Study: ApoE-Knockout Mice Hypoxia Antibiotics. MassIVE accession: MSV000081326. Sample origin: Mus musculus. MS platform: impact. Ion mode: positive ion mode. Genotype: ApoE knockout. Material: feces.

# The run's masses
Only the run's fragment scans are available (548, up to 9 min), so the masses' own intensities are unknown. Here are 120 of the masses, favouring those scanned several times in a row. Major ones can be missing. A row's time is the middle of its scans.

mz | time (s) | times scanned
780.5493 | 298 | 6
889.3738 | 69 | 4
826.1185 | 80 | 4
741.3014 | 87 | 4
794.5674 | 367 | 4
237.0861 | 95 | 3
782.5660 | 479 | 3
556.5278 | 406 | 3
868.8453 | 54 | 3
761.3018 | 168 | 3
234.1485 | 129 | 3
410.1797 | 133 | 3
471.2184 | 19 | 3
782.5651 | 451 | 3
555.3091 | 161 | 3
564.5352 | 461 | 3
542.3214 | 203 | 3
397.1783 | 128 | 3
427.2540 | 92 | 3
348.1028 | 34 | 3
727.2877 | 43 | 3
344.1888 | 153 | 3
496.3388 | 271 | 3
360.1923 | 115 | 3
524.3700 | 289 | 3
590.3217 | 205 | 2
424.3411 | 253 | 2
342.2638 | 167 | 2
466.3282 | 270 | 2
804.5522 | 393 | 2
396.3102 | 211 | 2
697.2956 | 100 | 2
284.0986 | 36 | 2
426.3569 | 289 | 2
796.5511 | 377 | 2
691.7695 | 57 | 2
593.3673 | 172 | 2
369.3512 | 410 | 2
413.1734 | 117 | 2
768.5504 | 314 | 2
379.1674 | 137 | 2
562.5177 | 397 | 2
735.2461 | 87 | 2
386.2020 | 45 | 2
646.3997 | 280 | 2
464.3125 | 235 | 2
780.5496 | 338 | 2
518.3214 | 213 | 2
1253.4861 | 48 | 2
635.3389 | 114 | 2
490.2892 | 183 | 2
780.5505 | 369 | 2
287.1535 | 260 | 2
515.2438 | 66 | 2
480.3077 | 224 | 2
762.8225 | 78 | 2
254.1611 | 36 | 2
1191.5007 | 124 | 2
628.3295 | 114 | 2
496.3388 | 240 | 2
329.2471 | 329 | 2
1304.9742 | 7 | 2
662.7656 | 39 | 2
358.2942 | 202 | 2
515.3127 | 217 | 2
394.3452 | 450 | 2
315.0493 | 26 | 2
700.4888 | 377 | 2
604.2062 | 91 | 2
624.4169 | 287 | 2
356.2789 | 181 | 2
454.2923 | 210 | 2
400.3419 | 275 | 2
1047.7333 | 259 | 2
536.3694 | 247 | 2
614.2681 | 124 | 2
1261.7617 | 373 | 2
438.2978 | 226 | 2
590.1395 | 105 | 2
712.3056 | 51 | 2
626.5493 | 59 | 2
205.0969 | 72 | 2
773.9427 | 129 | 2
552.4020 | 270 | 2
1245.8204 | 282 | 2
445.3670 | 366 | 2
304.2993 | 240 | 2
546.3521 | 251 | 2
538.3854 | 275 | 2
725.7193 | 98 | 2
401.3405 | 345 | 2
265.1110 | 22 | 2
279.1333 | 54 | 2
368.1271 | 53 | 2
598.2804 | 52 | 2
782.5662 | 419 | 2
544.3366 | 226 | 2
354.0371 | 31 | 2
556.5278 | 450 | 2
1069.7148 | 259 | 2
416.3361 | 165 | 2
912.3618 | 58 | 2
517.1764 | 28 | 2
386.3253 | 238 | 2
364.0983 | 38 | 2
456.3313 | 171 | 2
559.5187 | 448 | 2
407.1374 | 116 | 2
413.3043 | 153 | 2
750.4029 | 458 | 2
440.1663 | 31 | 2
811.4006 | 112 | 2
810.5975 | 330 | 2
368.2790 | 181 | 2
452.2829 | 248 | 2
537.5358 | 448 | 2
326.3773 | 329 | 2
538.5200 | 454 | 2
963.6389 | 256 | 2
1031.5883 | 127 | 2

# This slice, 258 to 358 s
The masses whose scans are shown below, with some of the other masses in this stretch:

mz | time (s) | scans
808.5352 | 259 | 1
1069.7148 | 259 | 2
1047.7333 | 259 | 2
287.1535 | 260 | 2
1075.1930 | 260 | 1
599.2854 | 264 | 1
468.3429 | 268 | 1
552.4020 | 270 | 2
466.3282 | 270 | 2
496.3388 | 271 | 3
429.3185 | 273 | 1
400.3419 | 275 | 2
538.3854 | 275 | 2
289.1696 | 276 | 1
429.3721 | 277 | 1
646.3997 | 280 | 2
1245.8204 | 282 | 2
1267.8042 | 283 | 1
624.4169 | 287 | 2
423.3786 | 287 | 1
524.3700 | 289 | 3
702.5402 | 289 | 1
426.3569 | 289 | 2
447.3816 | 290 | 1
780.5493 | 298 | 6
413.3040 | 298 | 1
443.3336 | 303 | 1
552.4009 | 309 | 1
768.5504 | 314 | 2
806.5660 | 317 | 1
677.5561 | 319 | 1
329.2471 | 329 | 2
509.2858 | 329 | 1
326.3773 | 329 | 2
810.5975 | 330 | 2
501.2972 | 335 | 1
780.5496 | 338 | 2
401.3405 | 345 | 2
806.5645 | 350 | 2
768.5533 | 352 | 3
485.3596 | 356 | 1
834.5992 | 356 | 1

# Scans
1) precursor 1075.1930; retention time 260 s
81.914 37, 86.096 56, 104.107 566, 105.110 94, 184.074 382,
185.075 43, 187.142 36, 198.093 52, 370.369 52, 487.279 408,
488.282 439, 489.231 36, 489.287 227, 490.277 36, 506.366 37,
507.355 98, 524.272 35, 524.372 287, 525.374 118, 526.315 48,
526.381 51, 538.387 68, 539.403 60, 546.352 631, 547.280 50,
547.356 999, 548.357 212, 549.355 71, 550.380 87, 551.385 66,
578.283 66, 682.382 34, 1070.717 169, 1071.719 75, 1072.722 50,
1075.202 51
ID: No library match. Formula: undetermined. By mass alone: 104.107 C5H14NO+, 86.096 C5H12N+. Often a marker: 104.107 (choline); isomers are possible.

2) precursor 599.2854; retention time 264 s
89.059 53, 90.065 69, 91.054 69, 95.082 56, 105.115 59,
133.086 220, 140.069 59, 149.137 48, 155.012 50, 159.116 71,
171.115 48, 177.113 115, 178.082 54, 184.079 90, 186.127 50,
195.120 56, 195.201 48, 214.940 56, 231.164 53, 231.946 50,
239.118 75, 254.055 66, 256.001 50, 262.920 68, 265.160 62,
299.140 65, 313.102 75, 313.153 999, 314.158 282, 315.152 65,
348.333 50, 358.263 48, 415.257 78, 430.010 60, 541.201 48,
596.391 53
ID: Ion formula probably C34H39N4O6+. This scan alone may not settle the call.
Peak formulas, by exact mass: m/z 91.054 C7H7+ | m/z 159.116 C12H15+ | m/z 178.082 C5H12N3O4+ | m/z 186.127 C13H16N+ | m/z 239.118 C15H15N2O+ | m/z 254.055 C13H8N3O3+ | m/z 313.102 C25H13+ | m/z 313.153 C18H21N2O3+

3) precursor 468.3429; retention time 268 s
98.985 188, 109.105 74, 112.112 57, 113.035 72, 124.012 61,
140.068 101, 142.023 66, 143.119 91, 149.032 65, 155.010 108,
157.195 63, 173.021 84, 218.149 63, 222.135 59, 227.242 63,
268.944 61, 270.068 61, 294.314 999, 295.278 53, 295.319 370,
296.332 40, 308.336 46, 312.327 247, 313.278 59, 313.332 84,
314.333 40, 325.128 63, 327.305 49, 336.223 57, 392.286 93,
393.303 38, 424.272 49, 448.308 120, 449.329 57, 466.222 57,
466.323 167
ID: A weak lead: LPE O-18:0, C23H50NO6P, [M+H]+.
Peak formulas, by exact mass: m/z 98.985 H4O4P+ | m/z 112.112 C7H14N+ | m/z 113.035 C2H10O3P+ | m/z 155.010 C3H8O5P+ | m/z 157.195 C11H25+ | m/z 173.021 C3H10O6P+ | m/z 294.314 C20H40N+ | m/z 312.327 C20H42NO+

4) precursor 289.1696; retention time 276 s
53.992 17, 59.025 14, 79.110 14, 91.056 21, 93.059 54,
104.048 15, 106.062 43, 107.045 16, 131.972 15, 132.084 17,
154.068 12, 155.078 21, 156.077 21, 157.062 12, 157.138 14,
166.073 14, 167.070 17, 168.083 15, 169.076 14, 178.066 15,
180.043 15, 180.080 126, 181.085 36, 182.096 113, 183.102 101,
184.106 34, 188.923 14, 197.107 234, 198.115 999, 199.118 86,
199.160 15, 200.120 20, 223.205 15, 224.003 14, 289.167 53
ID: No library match. Tentative formulas, best first: C20H21N2+, score 0.86. If right, neutral C20H20N2, [M+H]+. If C20H21N2+: fragments: 197.107 C13H13N2+, 182.096 C13H12N+, 180.080 C13H10N+.

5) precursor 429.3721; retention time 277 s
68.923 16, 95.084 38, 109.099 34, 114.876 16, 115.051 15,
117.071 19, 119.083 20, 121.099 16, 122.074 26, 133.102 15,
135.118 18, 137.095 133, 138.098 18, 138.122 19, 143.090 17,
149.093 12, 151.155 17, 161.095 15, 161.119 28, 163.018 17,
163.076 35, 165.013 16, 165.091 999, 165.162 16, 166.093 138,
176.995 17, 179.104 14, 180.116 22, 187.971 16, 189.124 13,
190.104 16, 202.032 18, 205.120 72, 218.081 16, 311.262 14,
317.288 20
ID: The ion is C29H49O2+. This scan alone may not settle the call.
Peak formulas, by exact mass: m/z 137.095 C9H13O+ | m/z 165.091 C10H13O2+

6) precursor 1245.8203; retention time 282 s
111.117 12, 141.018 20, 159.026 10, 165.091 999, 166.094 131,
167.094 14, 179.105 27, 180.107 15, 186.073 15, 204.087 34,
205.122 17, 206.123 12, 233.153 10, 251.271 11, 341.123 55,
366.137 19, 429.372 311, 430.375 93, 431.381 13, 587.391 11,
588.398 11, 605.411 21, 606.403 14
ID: Ion formula probably C70H117O18+. Class: Prenol lipids.
Peak formulas, by exact mass: m/z 165.091 C10H13O2+ | m/z 341.123 C16H21O8+ | m/z 429.372 C29H49O2+

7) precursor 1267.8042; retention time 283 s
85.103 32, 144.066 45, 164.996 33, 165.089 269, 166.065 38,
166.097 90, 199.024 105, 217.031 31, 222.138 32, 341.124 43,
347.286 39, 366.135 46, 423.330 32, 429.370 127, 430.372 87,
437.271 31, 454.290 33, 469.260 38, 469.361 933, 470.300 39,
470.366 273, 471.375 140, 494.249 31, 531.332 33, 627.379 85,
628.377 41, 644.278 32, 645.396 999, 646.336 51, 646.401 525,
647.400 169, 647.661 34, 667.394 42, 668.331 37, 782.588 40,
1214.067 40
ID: Ion formula probably C70H116NaO18+. Another ion of the same compound would help confirm this. Much of the strong signal is not assigned to this ion.

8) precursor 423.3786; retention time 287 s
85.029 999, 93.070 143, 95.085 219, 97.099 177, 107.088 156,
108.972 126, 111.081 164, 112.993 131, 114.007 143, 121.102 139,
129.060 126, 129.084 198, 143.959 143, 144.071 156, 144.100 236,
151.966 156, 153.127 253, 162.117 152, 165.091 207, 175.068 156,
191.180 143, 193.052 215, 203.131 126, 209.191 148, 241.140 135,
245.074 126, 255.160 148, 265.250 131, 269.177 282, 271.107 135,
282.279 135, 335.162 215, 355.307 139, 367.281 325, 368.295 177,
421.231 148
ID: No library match. Formula: undetermined. By mass alone: 153.127 C10H17O+, 95.085 C7H11+, 93.070 C7H9+, 85.029 C4H5O2+.

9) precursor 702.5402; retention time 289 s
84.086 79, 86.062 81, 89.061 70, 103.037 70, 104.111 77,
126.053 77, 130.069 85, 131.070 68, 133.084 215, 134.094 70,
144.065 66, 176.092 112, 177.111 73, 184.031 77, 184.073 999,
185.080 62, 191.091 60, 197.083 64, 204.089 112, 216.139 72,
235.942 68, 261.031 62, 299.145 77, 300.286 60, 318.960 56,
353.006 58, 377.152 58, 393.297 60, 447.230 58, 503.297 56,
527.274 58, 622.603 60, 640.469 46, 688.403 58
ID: Ion formula probably C39H77NO7P+.
Peak formulas, by exact mass: m/z 131.070 C6H11O3+ | m/z 144.065 C6H10NO3+ | m/z 176.092 C7H14NO4+ | m/z 184.073 C5H15NO4P+ | m/z 185.080 C9H13O4+ | m/z 393.297 C24H41O4+ | m/z 640.469 C36H67NO6P+

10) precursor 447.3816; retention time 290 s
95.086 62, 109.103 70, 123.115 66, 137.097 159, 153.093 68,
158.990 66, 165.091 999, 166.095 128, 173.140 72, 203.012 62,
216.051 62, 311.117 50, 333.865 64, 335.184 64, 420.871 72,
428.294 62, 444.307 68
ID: Ion formula probably C29H51O3+.
Structure candidates for C29H50O3 [M+H]+, most likely first: 13-hydroxy-alpha-tocopherol, Cc1c(C)c2c(c(C)c1O)CCC(C)(CCCC(C)CCCC(C)CCCC(C)CO)O2 (0.09) | Cc1c(C)c2c(c(C)c1O)CCC(C)(CCCC(C)CC(O)CC(C)CCCC(C)C)O2 (0.08) | Tocopherylquinone, CC1=C(C)C(=O)C(CCC(C)(O)CCCC(C)CCCC(C)CCCC(C)C)=C(C)C1=O (0.04) | Cc1c(C)c2c(c(C)c1O)CCC(C)(CCCCCCCCCCCCCCCCO)O2 (0.04) | Cc1c(C)c2c(c(C)c1O)CCC(C)(COCCC(C)CCCC(C)CCCC(C)C)O2 (0.03) | something else (0.72)
Peak formulas, by exact mass: m/z 137.097 C9H13O+ | m/z 165.091 C10H13O2+

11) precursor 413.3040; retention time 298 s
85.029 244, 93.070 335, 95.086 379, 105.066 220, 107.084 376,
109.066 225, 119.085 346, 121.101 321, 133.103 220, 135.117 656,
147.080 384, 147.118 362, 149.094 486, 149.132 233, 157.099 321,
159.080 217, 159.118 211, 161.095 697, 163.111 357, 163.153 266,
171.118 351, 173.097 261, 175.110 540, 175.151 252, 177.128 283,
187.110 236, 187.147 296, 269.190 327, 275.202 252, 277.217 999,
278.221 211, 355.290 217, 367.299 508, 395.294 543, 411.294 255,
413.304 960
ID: The ion is C27H41O3+.

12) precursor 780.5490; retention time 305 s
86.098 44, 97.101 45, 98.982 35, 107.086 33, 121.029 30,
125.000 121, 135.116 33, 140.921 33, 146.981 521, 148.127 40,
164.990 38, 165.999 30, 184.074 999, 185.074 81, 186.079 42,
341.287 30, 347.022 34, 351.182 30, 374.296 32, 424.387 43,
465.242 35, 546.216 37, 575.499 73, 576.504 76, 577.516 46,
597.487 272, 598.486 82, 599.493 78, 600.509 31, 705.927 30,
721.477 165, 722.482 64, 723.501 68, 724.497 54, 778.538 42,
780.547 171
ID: Ion formula probably C42H80NNaO8P+. Class: Glycerophospholipids.
Peak formulas, by exact mass: m/z 97.101 C7H13+ | m/z 146.981 C2H5NaO4P+ | m/z 597.487 C39H65O4+ | m/z 721.477 C39H71NaO8P+ | m/z 780.547 C42H80NNaO8P+ (precursor)

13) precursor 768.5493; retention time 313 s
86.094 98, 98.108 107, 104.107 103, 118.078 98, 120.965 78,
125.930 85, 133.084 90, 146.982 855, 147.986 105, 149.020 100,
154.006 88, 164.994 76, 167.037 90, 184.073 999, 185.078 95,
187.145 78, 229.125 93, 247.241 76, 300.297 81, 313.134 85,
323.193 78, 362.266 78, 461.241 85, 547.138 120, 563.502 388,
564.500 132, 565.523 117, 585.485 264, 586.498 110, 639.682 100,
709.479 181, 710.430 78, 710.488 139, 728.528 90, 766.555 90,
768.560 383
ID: Ion formula probably C41H80NNaO8P+. Class: Glycerophospholipids.
Peak formulas, by exact mass: m/z 104.107 C5H14NO+ | m/z 149.020 C6H6NaO3+ | m/z 247.241 C18H31+ | m/z 362.266 C20H37NNaO3+ | m/z 563.502 C36H67O4+ | m/z 709.479 C38H71NaO8P+

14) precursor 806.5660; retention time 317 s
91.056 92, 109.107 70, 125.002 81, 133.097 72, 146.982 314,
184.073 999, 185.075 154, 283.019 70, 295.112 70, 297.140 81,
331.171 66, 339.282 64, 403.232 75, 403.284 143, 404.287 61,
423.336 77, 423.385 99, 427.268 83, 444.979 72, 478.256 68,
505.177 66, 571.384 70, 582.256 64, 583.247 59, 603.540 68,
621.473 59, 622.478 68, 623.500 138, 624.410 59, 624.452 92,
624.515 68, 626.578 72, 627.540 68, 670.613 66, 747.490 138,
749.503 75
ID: C46H81NO8P+; most likely C46H80NO8P as [M+H]+. No structure assigned. Class: Glycerophospholipids.
Peak formulas, by exact mass: m/z 184.073 C5H15NO4P+ | m/z 295.112 C22H15O+ | m/z 403.284 C25H39O4+ | m/z 478.256 C22H41NO8P+ | m/z 622.478 C33H69NO7P+ | m/z 624.515 C44H66NO+ | m/z 670.613 C44H80NO3+ | m/z 747.490 C43H72O8P+

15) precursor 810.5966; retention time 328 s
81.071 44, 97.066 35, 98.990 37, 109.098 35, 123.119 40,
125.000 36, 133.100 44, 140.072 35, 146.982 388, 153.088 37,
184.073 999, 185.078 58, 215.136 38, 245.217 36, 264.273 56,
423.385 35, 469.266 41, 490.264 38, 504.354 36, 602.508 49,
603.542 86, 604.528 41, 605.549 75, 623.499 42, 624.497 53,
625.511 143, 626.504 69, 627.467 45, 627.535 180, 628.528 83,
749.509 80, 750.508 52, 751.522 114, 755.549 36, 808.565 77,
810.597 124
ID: Likely the lipid PC 38:4 (C46H84NO8P, [M+H]+).
Peak formulas, by exact mass: m/z 184.073 C5H15NO4P+ | m/z 604.528 C38H70NO4+ | m/z 605.549 C39H73O4+ | m/z 623.499 C34H72O7P+ | m/z 624.497 C33H71NO7P+ | m/z 628.528 C40H70NO4+ | m/z 751.522 C43H76O8P+ | m/z 810.597 C46H85NO8P+ (precursor)

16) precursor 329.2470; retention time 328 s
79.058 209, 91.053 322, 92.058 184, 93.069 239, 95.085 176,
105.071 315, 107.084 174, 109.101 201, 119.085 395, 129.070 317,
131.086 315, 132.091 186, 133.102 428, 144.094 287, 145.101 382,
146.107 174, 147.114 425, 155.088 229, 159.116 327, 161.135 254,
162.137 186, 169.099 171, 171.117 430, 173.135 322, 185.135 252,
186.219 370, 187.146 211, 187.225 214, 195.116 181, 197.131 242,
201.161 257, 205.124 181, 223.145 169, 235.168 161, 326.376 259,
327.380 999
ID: The ion is C22H33O2+. Much of the strong signal is not assigned to this ion.

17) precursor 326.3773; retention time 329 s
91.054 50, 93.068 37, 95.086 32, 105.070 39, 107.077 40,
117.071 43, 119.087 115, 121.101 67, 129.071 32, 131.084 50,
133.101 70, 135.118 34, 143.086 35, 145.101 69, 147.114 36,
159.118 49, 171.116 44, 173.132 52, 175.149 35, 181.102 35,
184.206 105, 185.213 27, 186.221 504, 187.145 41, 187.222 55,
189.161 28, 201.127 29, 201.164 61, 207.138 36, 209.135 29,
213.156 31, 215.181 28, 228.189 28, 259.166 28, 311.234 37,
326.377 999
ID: [M]+ of C22H48N; a weak lead is Didecyl-dimethylammonium, CCCCCCCCCC[N+](C)(C)CCCCCCCCCC or something close to it. Class: Organonitrogen compounds.
Peak formulas, by exact mass: m/z 184.206 C12H26N+ | m/z 186.221 C12H28N+ | m/z 326.377 C22H48N+ (precursor)

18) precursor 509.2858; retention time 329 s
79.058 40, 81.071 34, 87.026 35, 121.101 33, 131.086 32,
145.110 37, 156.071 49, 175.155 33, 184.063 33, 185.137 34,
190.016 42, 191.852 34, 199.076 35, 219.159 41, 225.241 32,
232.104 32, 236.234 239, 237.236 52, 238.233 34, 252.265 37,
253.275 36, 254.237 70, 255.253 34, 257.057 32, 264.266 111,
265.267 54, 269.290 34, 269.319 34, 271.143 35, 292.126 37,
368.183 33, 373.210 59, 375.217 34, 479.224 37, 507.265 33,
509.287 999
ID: Ion formula probably C29H42NaO6+. This scan alone may not settle the call.

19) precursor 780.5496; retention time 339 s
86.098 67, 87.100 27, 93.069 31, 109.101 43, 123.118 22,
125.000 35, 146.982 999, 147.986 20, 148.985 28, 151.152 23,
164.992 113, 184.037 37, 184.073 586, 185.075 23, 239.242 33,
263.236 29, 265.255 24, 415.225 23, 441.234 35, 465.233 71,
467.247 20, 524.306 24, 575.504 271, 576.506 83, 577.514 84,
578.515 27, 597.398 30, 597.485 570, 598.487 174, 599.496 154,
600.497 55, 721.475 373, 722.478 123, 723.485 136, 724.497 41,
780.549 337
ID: A weak lead: PC 34:2, C42H80NO8P, [M+Na]+.
Peak formulas, by exact mass: m/z 109.101 C8H13+ | m/z 146.982 C2H5NaO4P+ | m/z 164.992 C2H7NaO5P+ | m/z 575.504 C37H67O4+ | m/z 577.514 C35H70NaO4+ | m/z 721.475 C39H71NaO8P+ | m/z 780.549 C42H80NNaO8P+ (precursor)

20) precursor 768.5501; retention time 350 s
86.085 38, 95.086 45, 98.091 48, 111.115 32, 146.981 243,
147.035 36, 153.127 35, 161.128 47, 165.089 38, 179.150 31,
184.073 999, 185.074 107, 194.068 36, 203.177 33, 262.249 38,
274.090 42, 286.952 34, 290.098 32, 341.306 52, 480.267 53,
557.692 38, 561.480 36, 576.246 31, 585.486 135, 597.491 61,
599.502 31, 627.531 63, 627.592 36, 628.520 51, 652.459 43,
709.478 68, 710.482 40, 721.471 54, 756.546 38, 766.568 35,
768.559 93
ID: Ion formula probably C43H79NO8P+.
Peak formulas, by exact mass: m/z 95.086 C7H11+ | m/z 184.073 C5H15NO4P+ | m/z 585.486 C38H65O4+ | m/z 627.531 C41H71O4+ | m/z 709.478 C40H70O8P+ | m/z 768.559 C43H79NO8P+ (precursor)

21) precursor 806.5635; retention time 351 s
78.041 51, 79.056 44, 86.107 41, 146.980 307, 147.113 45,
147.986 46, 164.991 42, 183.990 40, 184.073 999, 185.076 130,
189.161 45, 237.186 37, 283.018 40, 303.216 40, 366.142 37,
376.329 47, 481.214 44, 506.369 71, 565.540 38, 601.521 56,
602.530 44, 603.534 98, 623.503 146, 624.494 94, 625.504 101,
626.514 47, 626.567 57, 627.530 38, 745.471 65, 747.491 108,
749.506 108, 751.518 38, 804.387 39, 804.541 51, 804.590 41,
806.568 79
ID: C46H81NO8P+; most likely C46H80NO8P as [M+H]+. No structure assigned. Class: Glycerophospholipids. This scan alone may not settle the call.
Peak formulas, by exact mass: m/z 184.073 C5H15NO4P+ | m/z 303.216 C16H31O5+ | m/z 602.530 C42H68NO+ | m/z 603.534 C39H71O4+ | m/z 623.503 C41H67O4+ | m/z 624.494 C33H71NO7P+ | m/z 626.514 C40H68NO4+ | m/z 747.491 C43H72O8P+ | m/z 806.568 C46H81NO8P+ (precursor)

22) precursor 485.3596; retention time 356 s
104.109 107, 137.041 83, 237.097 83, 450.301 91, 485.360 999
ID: The ion is C29H50NaO4+. Another ion of the same compound would help confirm this.

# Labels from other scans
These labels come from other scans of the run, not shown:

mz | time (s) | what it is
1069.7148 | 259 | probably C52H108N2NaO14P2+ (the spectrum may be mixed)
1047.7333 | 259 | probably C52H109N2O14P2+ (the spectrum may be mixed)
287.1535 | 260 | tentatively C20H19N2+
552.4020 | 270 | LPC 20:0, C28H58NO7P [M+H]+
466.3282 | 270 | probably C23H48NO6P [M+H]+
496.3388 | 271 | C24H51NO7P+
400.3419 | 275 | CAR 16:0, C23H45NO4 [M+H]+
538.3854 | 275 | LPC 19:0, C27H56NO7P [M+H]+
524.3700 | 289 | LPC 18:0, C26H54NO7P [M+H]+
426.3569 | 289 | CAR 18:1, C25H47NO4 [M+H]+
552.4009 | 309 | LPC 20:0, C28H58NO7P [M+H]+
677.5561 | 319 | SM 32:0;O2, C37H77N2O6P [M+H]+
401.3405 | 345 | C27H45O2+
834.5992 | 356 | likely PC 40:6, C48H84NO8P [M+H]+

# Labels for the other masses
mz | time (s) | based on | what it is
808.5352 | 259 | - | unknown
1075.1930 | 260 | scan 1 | unknown
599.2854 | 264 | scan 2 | tentatively C34H39N4O6+
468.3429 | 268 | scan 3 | tentatively LPE O-18:0, C23H50NO6P [M+H]+
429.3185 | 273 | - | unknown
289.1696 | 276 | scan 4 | unknown
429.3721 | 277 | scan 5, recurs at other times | probably C29H49O2+ (perhaps background, or a peak's tail)
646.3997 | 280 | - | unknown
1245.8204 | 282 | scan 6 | tentatively C70H117O18+
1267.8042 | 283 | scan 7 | tentatively C70H116NaO18+ (the spectrum may be mixed)
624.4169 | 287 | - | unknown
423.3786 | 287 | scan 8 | unknown
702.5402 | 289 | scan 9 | tentatively C39H77NO7P+
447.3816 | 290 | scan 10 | tentatively C29H51O3+
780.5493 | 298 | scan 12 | tentatively C42H80NNaO8P+
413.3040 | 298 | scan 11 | probably C27H41O3+
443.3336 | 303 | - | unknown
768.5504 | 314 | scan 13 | tentatively C41H80NNaO8P+
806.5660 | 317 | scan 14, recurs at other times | probably C46H80NO8P [M+H]+ (perhaps background, or a peak's tail)
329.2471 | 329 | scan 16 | probably C22H33O2+ (the spectrum may be mixed)
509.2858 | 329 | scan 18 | tentatively C29H42NaO6+
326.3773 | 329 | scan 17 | tentatively Didecyl-dimethylammonium or an isomer, C22H48N [M]+, usually a lab contaminant
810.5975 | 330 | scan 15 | likely PC 38:4, C46H84NO8P [M+H]+
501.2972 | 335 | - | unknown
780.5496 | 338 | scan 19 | tentatively PC 34:2, C42H80NO8P [M+Na]+
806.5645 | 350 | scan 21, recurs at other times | probably C46H80NO8P [M+H]+ (perhaps background, or a peak's tail)
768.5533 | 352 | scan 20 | tentatively C43H79NO8P+
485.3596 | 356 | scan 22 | probably C29H50NaO4+